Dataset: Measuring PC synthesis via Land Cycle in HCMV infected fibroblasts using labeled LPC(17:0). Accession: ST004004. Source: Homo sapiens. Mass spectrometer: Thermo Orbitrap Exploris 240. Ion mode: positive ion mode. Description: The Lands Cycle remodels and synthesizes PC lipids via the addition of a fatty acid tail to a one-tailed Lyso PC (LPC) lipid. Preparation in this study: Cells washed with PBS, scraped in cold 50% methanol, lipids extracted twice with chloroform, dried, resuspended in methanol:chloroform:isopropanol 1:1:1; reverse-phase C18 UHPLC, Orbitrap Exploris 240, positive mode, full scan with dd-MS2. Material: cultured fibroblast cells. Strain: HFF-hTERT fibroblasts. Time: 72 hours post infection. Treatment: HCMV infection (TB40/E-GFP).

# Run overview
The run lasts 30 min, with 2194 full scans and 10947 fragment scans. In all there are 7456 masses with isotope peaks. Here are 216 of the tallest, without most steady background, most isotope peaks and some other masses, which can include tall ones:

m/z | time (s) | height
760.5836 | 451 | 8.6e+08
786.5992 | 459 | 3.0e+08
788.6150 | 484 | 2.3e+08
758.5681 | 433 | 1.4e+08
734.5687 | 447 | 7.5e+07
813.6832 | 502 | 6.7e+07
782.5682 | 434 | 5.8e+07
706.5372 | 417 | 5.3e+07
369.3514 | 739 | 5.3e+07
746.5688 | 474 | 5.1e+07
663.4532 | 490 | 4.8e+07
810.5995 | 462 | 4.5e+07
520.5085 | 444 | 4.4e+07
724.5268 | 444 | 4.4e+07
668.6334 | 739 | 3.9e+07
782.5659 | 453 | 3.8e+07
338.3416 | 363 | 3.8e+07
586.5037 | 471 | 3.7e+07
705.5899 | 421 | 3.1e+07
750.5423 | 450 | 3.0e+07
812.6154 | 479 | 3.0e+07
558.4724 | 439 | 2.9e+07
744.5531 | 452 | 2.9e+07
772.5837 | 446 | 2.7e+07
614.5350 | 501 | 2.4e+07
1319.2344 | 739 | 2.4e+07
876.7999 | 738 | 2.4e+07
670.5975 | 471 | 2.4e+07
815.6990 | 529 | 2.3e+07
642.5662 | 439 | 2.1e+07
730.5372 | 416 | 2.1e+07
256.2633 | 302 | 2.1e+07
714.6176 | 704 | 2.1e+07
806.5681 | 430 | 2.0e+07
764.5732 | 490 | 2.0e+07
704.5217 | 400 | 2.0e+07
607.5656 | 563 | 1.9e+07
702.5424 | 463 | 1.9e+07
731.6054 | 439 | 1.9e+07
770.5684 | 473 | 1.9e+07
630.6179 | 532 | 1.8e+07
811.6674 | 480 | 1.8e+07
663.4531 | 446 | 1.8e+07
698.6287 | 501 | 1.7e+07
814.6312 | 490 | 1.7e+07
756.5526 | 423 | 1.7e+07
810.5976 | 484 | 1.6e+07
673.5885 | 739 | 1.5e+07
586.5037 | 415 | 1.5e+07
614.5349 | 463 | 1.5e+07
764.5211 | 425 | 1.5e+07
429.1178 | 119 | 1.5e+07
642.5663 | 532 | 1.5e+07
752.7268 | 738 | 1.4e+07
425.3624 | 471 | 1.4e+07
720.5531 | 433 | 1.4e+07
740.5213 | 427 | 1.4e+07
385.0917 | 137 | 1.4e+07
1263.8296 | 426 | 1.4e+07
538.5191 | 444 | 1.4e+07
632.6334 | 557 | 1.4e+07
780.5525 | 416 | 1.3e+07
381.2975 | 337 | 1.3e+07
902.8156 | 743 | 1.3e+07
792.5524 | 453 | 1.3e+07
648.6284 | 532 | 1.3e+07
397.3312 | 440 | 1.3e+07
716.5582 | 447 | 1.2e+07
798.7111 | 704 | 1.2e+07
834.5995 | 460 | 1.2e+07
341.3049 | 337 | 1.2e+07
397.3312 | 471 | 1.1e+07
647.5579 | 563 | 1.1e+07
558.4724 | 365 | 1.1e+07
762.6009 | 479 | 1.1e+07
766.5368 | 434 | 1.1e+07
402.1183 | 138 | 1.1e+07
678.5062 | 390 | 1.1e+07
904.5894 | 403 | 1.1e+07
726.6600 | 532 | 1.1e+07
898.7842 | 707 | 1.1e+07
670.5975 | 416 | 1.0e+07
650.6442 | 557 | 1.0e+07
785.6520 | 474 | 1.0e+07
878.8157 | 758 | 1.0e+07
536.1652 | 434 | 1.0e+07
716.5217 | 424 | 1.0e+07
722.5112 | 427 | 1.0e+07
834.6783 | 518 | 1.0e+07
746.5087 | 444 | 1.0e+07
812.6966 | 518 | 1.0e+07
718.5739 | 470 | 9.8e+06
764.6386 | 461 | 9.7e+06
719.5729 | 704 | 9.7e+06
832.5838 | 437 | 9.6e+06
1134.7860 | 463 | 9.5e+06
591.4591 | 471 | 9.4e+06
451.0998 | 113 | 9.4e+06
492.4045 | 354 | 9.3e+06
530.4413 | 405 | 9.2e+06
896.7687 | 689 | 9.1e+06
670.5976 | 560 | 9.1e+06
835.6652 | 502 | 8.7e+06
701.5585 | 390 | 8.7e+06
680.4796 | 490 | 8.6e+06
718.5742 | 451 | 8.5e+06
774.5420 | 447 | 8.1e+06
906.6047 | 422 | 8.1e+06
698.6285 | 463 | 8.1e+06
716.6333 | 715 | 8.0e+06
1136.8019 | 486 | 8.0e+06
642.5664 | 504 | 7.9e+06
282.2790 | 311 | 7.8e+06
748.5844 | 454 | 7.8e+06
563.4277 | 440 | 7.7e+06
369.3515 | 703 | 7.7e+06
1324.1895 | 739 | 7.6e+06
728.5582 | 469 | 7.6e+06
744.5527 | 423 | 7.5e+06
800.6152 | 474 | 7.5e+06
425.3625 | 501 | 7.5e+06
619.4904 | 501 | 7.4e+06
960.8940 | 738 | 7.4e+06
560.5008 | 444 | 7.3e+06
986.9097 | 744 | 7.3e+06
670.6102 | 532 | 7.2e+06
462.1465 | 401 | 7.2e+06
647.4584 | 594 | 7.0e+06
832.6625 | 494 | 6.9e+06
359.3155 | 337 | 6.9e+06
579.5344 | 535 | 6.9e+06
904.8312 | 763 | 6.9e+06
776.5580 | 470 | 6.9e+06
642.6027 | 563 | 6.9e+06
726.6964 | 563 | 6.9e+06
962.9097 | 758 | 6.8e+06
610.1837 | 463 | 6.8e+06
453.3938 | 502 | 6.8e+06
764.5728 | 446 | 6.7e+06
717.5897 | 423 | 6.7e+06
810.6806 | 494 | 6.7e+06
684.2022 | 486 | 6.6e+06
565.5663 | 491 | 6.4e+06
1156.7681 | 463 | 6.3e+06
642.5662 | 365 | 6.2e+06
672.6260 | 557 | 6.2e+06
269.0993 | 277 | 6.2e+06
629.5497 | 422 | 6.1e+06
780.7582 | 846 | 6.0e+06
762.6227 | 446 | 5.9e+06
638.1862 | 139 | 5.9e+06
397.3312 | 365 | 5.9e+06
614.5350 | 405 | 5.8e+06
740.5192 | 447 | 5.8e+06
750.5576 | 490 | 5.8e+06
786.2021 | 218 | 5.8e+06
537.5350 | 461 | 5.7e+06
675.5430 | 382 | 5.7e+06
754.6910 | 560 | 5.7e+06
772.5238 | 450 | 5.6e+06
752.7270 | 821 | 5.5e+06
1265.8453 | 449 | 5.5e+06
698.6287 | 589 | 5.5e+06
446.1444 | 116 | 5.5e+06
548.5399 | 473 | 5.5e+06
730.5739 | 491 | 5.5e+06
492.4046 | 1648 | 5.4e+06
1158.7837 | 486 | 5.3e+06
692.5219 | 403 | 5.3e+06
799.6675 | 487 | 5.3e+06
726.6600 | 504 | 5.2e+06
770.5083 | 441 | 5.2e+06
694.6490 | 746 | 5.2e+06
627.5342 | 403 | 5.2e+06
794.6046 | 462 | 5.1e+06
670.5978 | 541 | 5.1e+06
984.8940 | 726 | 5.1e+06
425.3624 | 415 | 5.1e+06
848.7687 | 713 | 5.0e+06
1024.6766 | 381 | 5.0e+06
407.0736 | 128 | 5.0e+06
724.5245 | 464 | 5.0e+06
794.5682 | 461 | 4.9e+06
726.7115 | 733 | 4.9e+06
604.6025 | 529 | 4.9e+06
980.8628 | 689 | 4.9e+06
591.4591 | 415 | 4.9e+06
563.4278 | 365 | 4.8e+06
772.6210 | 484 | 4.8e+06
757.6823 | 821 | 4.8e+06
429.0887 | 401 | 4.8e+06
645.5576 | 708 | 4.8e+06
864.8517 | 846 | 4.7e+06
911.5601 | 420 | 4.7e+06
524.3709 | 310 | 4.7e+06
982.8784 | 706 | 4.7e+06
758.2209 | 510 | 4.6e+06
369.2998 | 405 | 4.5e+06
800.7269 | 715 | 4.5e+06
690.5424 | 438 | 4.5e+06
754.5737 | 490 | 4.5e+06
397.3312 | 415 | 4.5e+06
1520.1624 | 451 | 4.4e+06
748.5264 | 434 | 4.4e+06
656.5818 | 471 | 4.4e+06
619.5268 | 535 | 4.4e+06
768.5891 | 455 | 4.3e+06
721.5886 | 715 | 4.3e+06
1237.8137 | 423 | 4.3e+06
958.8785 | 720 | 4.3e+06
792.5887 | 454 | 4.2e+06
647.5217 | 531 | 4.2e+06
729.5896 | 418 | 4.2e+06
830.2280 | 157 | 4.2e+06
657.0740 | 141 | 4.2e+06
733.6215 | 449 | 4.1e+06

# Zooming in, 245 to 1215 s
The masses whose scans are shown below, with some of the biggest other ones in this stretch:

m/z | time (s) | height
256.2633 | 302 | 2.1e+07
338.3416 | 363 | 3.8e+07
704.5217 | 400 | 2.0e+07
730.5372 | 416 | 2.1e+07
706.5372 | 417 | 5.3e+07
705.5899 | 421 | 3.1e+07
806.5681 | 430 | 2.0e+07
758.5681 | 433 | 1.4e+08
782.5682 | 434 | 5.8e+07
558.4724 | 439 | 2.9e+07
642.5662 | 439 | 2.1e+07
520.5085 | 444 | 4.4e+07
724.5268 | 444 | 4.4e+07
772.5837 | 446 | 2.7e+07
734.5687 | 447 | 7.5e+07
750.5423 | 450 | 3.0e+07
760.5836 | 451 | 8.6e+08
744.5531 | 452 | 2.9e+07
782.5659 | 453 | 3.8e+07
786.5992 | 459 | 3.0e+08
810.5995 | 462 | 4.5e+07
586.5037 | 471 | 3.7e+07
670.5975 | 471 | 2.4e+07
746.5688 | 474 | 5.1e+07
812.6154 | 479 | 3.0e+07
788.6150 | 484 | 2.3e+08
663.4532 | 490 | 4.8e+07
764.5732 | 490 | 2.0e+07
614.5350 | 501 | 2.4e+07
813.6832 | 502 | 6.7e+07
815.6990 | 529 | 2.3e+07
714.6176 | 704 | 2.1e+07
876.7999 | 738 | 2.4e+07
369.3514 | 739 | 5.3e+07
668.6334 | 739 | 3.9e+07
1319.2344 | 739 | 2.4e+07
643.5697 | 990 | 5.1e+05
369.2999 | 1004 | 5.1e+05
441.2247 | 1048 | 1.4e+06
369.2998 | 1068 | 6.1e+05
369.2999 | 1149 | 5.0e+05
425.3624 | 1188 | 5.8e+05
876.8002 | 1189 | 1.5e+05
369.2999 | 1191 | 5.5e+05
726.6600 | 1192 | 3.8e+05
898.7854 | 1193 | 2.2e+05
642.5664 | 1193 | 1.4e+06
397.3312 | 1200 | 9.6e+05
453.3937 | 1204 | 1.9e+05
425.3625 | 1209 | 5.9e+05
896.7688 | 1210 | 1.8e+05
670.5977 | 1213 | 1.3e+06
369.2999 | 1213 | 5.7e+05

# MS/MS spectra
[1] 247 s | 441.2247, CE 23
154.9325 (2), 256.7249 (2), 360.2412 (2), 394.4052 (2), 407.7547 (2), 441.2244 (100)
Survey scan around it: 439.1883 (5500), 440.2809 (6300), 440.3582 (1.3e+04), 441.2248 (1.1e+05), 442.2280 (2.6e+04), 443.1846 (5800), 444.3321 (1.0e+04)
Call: Tentative composition C24H34NaO6+. This ion alone may not settle the call.

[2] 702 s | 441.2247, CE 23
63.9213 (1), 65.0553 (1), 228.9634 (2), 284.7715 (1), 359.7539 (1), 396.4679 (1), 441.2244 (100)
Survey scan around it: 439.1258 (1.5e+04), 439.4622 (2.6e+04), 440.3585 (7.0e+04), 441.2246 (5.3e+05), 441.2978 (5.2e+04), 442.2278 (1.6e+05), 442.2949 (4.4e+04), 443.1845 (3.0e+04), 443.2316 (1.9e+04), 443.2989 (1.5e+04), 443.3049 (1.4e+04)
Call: Tentative composition C24H34NaO6+. This ion alone may not settle the call.

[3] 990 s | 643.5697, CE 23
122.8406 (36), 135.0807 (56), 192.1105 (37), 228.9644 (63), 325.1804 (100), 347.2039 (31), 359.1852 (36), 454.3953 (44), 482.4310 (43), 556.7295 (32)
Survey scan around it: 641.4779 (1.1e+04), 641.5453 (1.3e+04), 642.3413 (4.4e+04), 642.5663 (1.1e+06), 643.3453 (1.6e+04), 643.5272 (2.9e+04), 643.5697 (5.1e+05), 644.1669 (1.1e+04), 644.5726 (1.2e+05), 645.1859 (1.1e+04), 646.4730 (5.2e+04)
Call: Composition C38H76NO6+; not identified further. What was isolated is the M+1 isotope of that ion.

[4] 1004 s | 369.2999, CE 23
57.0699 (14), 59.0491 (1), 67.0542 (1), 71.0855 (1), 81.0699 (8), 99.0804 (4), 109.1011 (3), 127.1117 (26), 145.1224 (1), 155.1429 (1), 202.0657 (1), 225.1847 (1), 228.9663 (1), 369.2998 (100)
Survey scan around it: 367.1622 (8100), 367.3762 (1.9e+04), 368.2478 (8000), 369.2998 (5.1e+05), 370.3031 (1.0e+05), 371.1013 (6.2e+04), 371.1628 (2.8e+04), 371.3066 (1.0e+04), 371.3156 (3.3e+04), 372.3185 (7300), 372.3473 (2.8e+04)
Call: Tentative composition C22H41O4+.
Fragment ions: 369.2998 C22H41O4+ precursor; 225.1847 C14H25O2+; 145.1224 C8H17O2+; 127.1117 C8H15O+; 109.1011 C8H13+; 99.0804 C6H11O+; 81.0699 C6H9+; 71.0855 C5H11+; 57.0699 C4H9+

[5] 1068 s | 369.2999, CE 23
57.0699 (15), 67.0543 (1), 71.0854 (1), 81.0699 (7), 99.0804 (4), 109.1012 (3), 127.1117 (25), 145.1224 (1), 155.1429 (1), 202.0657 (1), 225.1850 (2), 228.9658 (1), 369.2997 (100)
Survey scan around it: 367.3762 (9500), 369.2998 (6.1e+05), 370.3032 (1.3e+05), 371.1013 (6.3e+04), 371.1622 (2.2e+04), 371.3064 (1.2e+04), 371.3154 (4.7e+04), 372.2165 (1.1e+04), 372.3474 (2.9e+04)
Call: Tentative composition C22H41O4+.
Fragment ions: 369.2997 C22H41O4+ precursor; 225.1850 C14H25O2+; 155.1429 C10H19O+; 127.1117 C8H15O+; 109.1012 C8H13+; 99.0804 C6H11O+; 81.0699 C6H9+; 71.0854 C5H11+; 57.0699 C4H9+

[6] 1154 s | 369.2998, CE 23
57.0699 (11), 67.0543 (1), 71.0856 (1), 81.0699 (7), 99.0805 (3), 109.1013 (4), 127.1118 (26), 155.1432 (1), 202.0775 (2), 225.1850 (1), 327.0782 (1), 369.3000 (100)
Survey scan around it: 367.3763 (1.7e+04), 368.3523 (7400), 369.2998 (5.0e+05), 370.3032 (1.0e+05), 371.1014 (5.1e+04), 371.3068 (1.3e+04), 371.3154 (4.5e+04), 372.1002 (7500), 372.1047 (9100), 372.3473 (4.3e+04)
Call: Tentative composition C22H41O4+.
Fragment ions: 369.3000 C22H41O4+ precursor; 225.1850 C14H25O2+; 155.1432 C10H19O+; 127.1118 C8H15O+; 109.1013 C8H13+; 99.0805 C6H11O+; 81.0699 C6H9+; 67.0543 C5H7+; 57.0699 C4H9+

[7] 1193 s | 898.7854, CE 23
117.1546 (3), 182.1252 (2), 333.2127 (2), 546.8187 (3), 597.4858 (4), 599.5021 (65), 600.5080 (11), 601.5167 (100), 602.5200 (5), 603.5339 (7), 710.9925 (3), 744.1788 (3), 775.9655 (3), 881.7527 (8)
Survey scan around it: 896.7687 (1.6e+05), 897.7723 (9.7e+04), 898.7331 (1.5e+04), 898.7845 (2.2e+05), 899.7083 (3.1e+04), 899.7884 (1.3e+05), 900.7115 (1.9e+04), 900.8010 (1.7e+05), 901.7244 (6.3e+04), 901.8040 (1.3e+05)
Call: triacylglycerol; TG 54:5; C57H100O6; [M+NH4]+.
Fragment ions: 603.5339 C39H71O4+; 599.5021 C39H67O4+

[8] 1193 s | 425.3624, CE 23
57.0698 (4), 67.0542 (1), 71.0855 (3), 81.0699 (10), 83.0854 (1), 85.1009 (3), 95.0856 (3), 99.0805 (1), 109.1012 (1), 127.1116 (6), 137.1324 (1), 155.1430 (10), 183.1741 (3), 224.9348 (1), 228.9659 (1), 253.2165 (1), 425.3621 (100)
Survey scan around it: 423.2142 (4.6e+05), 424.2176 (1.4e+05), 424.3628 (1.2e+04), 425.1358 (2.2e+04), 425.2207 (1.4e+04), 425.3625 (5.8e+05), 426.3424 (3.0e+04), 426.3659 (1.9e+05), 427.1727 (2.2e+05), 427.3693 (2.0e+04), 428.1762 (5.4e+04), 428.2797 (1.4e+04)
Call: Composition C26H49O4+; not identified further. May be an in-source fragment. Estimated probability 1.00.
Fragment ions: 425.3621 C26H49O4+ precursor; 253.2165 C16H29O2+; 183.1741 C12H23O+; 155.1430 C10H19O+; 137.1324 C10H17+; 127.1116 C8H15O+; 109.1012 C8H13+; 99.0805 C6H11O+; 95.0856 C7H11+; 85.1009 C6H13+; 83.0854 C6H11+; 81.0699 C6H9+; 71.0855 C5H11+; 67.0542 C5H7+; 57.0698 C4H9+

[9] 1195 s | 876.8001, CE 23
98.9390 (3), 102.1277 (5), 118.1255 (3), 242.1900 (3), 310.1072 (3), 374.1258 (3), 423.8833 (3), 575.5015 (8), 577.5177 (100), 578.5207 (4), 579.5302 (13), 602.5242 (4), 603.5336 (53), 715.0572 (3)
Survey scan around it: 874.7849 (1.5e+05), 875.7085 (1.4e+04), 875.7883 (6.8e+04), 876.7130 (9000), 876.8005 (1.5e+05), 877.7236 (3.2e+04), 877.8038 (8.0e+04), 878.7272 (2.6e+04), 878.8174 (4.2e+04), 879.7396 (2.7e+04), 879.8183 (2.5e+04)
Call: [M+NH4]+ of TG 52:2, C55H102O6 (rule-based lipid annotation).
Fragment ions: 603.5336 C39H71O4+; 577.5177 C37H69O4+; 575.5015 C37H67O4+; 102.1277 C6H16N+

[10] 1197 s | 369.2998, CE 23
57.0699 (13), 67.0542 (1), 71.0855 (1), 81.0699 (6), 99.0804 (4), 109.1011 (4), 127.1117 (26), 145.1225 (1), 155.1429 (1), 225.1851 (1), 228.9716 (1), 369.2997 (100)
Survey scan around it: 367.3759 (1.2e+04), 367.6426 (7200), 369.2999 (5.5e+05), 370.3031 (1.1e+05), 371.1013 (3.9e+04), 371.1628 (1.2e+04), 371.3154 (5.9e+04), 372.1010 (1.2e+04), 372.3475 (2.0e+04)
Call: Composition C22H41O4+; not identified further. Estimated probability 1.00. Class: Fatty Acyls.
Fragment ions: 369.2997 C22H41O4+ precursor; 225.1851 C14H25O2+; 155.1429 C10H19O+; 127.1117 C8H15O+; 109.1011 C8H13+; 99.0804 C6H11O+; 81.0699 C6H9+; 71.0855 C5H11+; 57.0699 C4H9+

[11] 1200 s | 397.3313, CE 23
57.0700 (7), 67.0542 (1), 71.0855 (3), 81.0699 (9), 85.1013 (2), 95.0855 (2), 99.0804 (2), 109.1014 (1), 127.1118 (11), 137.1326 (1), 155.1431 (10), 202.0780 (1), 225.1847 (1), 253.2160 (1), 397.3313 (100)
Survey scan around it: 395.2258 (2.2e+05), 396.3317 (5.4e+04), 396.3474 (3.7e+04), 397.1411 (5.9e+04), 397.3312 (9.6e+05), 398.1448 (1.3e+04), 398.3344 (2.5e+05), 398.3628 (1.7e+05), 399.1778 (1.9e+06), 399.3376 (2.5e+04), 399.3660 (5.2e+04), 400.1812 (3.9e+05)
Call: Composition C24H45O4+; not identified further. Estimated probability 0.99. Class: Fatty Acyls. May be an in-source fragment.
Fragment ions: 397.3313 C24H45O4+ precursor; 253.2160 C16H29O2+; 225.1847 C14H25O2+; 155.1431 C10H19O+; 137.1326 C10H17+; 127.1118 C8H15O+; 109.1014 C8H13+; 99.0804 C6H11O+; 95.0855 C7H11+; 85.1013 C6H13+; 81.0699 C6H9+; 71.0855 C5H11+; 67.0542 C5H7+; 57.0700 C4H9+

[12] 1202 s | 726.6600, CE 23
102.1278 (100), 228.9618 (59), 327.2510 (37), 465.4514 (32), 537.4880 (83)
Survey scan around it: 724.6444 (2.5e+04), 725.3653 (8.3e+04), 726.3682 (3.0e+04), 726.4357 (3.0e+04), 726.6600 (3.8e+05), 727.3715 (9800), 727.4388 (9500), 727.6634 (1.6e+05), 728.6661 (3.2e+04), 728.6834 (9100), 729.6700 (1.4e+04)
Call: Composition C44H88NO6+; not identified further. Estimated probability 0.93. Class: Glycerolipids.
Fragment ions: 537.4880 C34H65O4+

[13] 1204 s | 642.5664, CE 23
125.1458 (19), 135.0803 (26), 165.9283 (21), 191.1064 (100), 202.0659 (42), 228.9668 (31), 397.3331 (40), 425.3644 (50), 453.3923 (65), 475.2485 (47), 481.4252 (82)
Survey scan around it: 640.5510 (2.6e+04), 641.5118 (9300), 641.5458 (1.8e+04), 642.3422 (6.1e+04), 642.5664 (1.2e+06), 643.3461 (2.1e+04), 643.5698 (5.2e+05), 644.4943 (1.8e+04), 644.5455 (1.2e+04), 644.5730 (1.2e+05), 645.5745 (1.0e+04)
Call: Tentative composition C38H76NO6+.
Fragment ions: 481.4252 C30H57O4+; 453.3923 C28H53O4+; 191.1064 C12H15O2+; 135.0803 C9H11O+

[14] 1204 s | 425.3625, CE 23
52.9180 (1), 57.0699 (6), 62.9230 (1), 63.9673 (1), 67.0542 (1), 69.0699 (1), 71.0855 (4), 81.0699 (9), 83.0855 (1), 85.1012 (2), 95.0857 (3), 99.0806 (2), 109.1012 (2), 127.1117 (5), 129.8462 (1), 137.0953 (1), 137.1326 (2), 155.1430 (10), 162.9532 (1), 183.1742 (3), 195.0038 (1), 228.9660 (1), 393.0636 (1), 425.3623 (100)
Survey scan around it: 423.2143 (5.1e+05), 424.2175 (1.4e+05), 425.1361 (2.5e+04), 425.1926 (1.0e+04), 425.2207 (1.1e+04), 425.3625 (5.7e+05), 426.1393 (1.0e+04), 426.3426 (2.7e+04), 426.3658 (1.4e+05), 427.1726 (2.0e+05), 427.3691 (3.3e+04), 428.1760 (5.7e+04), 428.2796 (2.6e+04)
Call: Composition C26H49O4+; not identified further. May be an in-source fragment. Estimated probability 1.00.
Fragment ions: 425.3623 C26H49O4+ precursor; 183.1742 C12H23O+; 155.1430 C10H19O+; 137.1326 C10H17+; 137.0953 C9H13O+; 127.1117 C8H15O+; 109.1012 C8H13+; 99.0806 C6H11O+; 95.0857 C7H11+; 85.1012 C6H13+; 83.0855 C6H11+; 81.0699 C6H9+; 71.0855 C5H11+; 69.0699 C5H9+; 67.0542 C5H7+; 57.0699 C4H9+

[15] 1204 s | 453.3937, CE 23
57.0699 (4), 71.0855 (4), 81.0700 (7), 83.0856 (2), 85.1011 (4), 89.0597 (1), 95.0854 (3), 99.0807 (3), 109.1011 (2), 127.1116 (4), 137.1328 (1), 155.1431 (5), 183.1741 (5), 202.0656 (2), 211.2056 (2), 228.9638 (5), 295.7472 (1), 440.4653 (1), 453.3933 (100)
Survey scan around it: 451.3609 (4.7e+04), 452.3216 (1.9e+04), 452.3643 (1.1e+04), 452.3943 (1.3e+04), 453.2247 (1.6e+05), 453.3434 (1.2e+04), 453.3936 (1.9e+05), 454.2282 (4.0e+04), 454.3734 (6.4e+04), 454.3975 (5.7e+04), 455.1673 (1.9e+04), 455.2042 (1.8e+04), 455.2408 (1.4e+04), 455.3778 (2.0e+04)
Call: Composition C28H53O4+; not identified further. May be an in-source fragment. Estimated probability 0.94.
Fragment ions: 453.3933 C28H53O4+ precursor; 211.2056 C14H27O+; 183.1741 C12H23O+; 155.1431 C10H19O+; 137.1328 C10H17+; 127.1116 C8H15O+; 109.1011 C8H13+; 99.0807 C6H11O+; 95.0854 C7H11+; 85.1011 C6H13+; 83.0856 C6H11+; 81.0700 C6H9+; 71.0855 C5H11+; 57.0699 C4H9+

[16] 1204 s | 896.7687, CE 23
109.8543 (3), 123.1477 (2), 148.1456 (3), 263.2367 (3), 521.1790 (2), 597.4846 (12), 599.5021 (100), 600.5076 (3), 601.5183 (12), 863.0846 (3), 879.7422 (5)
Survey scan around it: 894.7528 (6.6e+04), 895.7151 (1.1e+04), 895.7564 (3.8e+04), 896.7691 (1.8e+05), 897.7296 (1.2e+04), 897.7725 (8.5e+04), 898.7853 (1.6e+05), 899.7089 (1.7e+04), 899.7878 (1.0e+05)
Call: Level 3: TG 54:6 | C57H98O6 | [M+NH4]+. Sum composition; the individual chains are not resolved.
Fragment ions: 879.7422 C57H99O6+ (loss of NH3); 601.5183 C39H69O4+; 599.5021 C39H67O4+

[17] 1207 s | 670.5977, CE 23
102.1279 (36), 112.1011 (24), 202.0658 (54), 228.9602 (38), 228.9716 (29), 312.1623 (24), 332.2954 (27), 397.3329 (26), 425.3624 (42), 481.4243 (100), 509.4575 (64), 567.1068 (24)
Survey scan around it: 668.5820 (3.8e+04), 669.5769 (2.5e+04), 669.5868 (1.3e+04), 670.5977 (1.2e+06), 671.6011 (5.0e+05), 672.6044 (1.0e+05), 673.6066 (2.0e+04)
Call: Composition C40H80NO6+; not identified further. Estimated probability 0.99. Class: Glycerolipids.
Fragment ions: 509.4575 C32H61O4+; 481.4243 C30H57O4+; 425.3624 C26H49O4+; 332.2954 C22H38NO+

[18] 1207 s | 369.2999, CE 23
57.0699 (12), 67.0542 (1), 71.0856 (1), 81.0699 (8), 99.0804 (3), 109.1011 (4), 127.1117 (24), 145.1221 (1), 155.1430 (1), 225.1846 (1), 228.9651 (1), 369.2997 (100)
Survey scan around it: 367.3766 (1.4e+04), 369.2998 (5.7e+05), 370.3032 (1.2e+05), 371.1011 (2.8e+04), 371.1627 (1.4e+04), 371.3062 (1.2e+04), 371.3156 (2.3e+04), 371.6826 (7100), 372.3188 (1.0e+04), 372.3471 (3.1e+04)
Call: Composition C22H41O4+; not identified further. Estimated probability 1.00. Class: Fatty Acyls.
Fragment ions: 369.2997 C22H41O4+ precursor; 225.1846 C14H25O2+; 155.1430 C10H19O+; 145.1221 C8H17O2+; 127.1117 C8H15O+; 109.1011 C8H13+; 99.0804 C6H11O+; 81.0699 C6H9+; 67.0542 C5H7+; 57.0699 C4H9+

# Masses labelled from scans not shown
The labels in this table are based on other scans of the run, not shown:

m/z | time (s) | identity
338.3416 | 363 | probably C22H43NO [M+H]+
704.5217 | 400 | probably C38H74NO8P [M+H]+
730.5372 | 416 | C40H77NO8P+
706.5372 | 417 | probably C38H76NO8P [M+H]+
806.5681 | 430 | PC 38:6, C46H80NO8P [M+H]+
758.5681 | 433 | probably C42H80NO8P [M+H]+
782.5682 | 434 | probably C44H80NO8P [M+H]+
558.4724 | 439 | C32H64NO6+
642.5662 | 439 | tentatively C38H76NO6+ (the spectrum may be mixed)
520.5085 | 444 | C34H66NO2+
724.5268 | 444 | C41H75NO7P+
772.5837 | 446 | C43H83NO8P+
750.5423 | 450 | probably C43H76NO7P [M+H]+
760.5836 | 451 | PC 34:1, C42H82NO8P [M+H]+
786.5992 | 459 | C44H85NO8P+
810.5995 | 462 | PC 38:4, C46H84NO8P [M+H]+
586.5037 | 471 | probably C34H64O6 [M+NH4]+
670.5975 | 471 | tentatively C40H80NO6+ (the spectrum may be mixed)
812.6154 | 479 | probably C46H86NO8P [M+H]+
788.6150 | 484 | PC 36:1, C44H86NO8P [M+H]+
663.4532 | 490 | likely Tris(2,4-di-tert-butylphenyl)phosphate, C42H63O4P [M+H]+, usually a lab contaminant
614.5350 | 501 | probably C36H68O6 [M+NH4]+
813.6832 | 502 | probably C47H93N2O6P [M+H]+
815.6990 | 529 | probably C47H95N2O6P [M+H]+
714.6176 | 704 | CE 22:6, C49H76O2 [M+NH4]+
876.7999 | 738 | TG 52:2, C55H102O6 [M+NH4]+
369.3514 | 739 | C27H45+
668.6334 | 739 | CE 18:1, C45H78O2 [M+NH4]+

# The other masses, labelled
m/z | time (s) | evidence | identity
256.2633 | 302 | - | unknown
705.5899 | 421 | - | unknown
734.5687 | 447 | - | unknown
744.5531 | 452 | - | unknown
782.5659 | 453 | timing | probably [M+Na]+ of the molecule that gives 760.5836 (PC 34:1)
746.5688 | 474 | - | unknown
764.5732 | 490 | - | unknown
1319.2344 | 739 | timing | probably [2M+NH4]+ of the molecule that gives 668.6334 (CE 18:1)
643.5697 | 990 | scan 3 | perhaps an isotope peak of C38H76NO6+
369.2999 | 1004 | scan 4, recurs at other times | tentatively C22H41O4+ (perhaps background, or a peak's tail)
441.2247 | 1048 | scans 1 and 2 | tentatively C24H34NaO6+
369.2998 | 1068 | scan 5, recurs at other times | tentatively C22H41O4+ (perhaps background, or a peak's tail)
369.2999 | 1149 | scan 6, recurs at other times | tentatively C22H41O4+ (perhaps background, or a peak's tail)
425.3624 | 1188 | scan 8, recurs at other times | C26H49O4+ (perhaps background, or a peak's tail)
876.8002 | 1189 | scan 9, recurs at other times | TG 52:2, C55H102O6 [M+NH4]+ (perhaps background, or a peak's tail)
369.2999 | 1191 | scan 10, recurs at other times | C22H41O4+ (perhaps background, or a peak's tail)
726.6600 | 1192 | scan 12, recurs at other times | C44H88NO6+ (perhaps background, or a peak's tail)
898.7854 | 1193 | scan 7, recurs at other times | TG 54:5, C57H100O6 [M+NH4]+ (perhaps background, or a peak's tail)
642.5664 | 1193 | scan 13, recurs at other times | tentatively C38H76NO6+ (perhaps background, or a peak's tail)
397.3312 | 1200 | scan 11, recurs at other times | C24H45O4+ (perhaps background, or a peak's tail)
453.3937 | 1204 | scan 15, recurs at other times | C28H53O4+ (perhaps background, or a peak's tail)
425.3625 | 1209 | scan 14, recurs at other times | C26H49O4+ (perhaps background, or a peak's tail)
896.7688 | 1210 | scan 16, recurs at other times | TG 54:6, C57H98O6 [M+NH4]+ (perhaps background, or a peak's tail)
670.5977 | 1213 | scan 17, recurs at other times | C40H80NO6+ (perhaps background, or a peak's tail)
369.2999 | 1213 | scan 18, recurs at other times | C22H41O4+ (perhaps background, or a peak's tail)

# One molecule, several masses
- At 451 s, 2 masses probably come from one molecule, PC 34:1 (C42H82NO8P): 760.5836 [M+H]+ and 782.5659 [M+Na]+.
- At 739 s, 2 masses probably come from one molecule, CE 18:1 (C45H78O2): 668.6334 [M+NH4]+ and 1319.2344 [2M+NH4]+.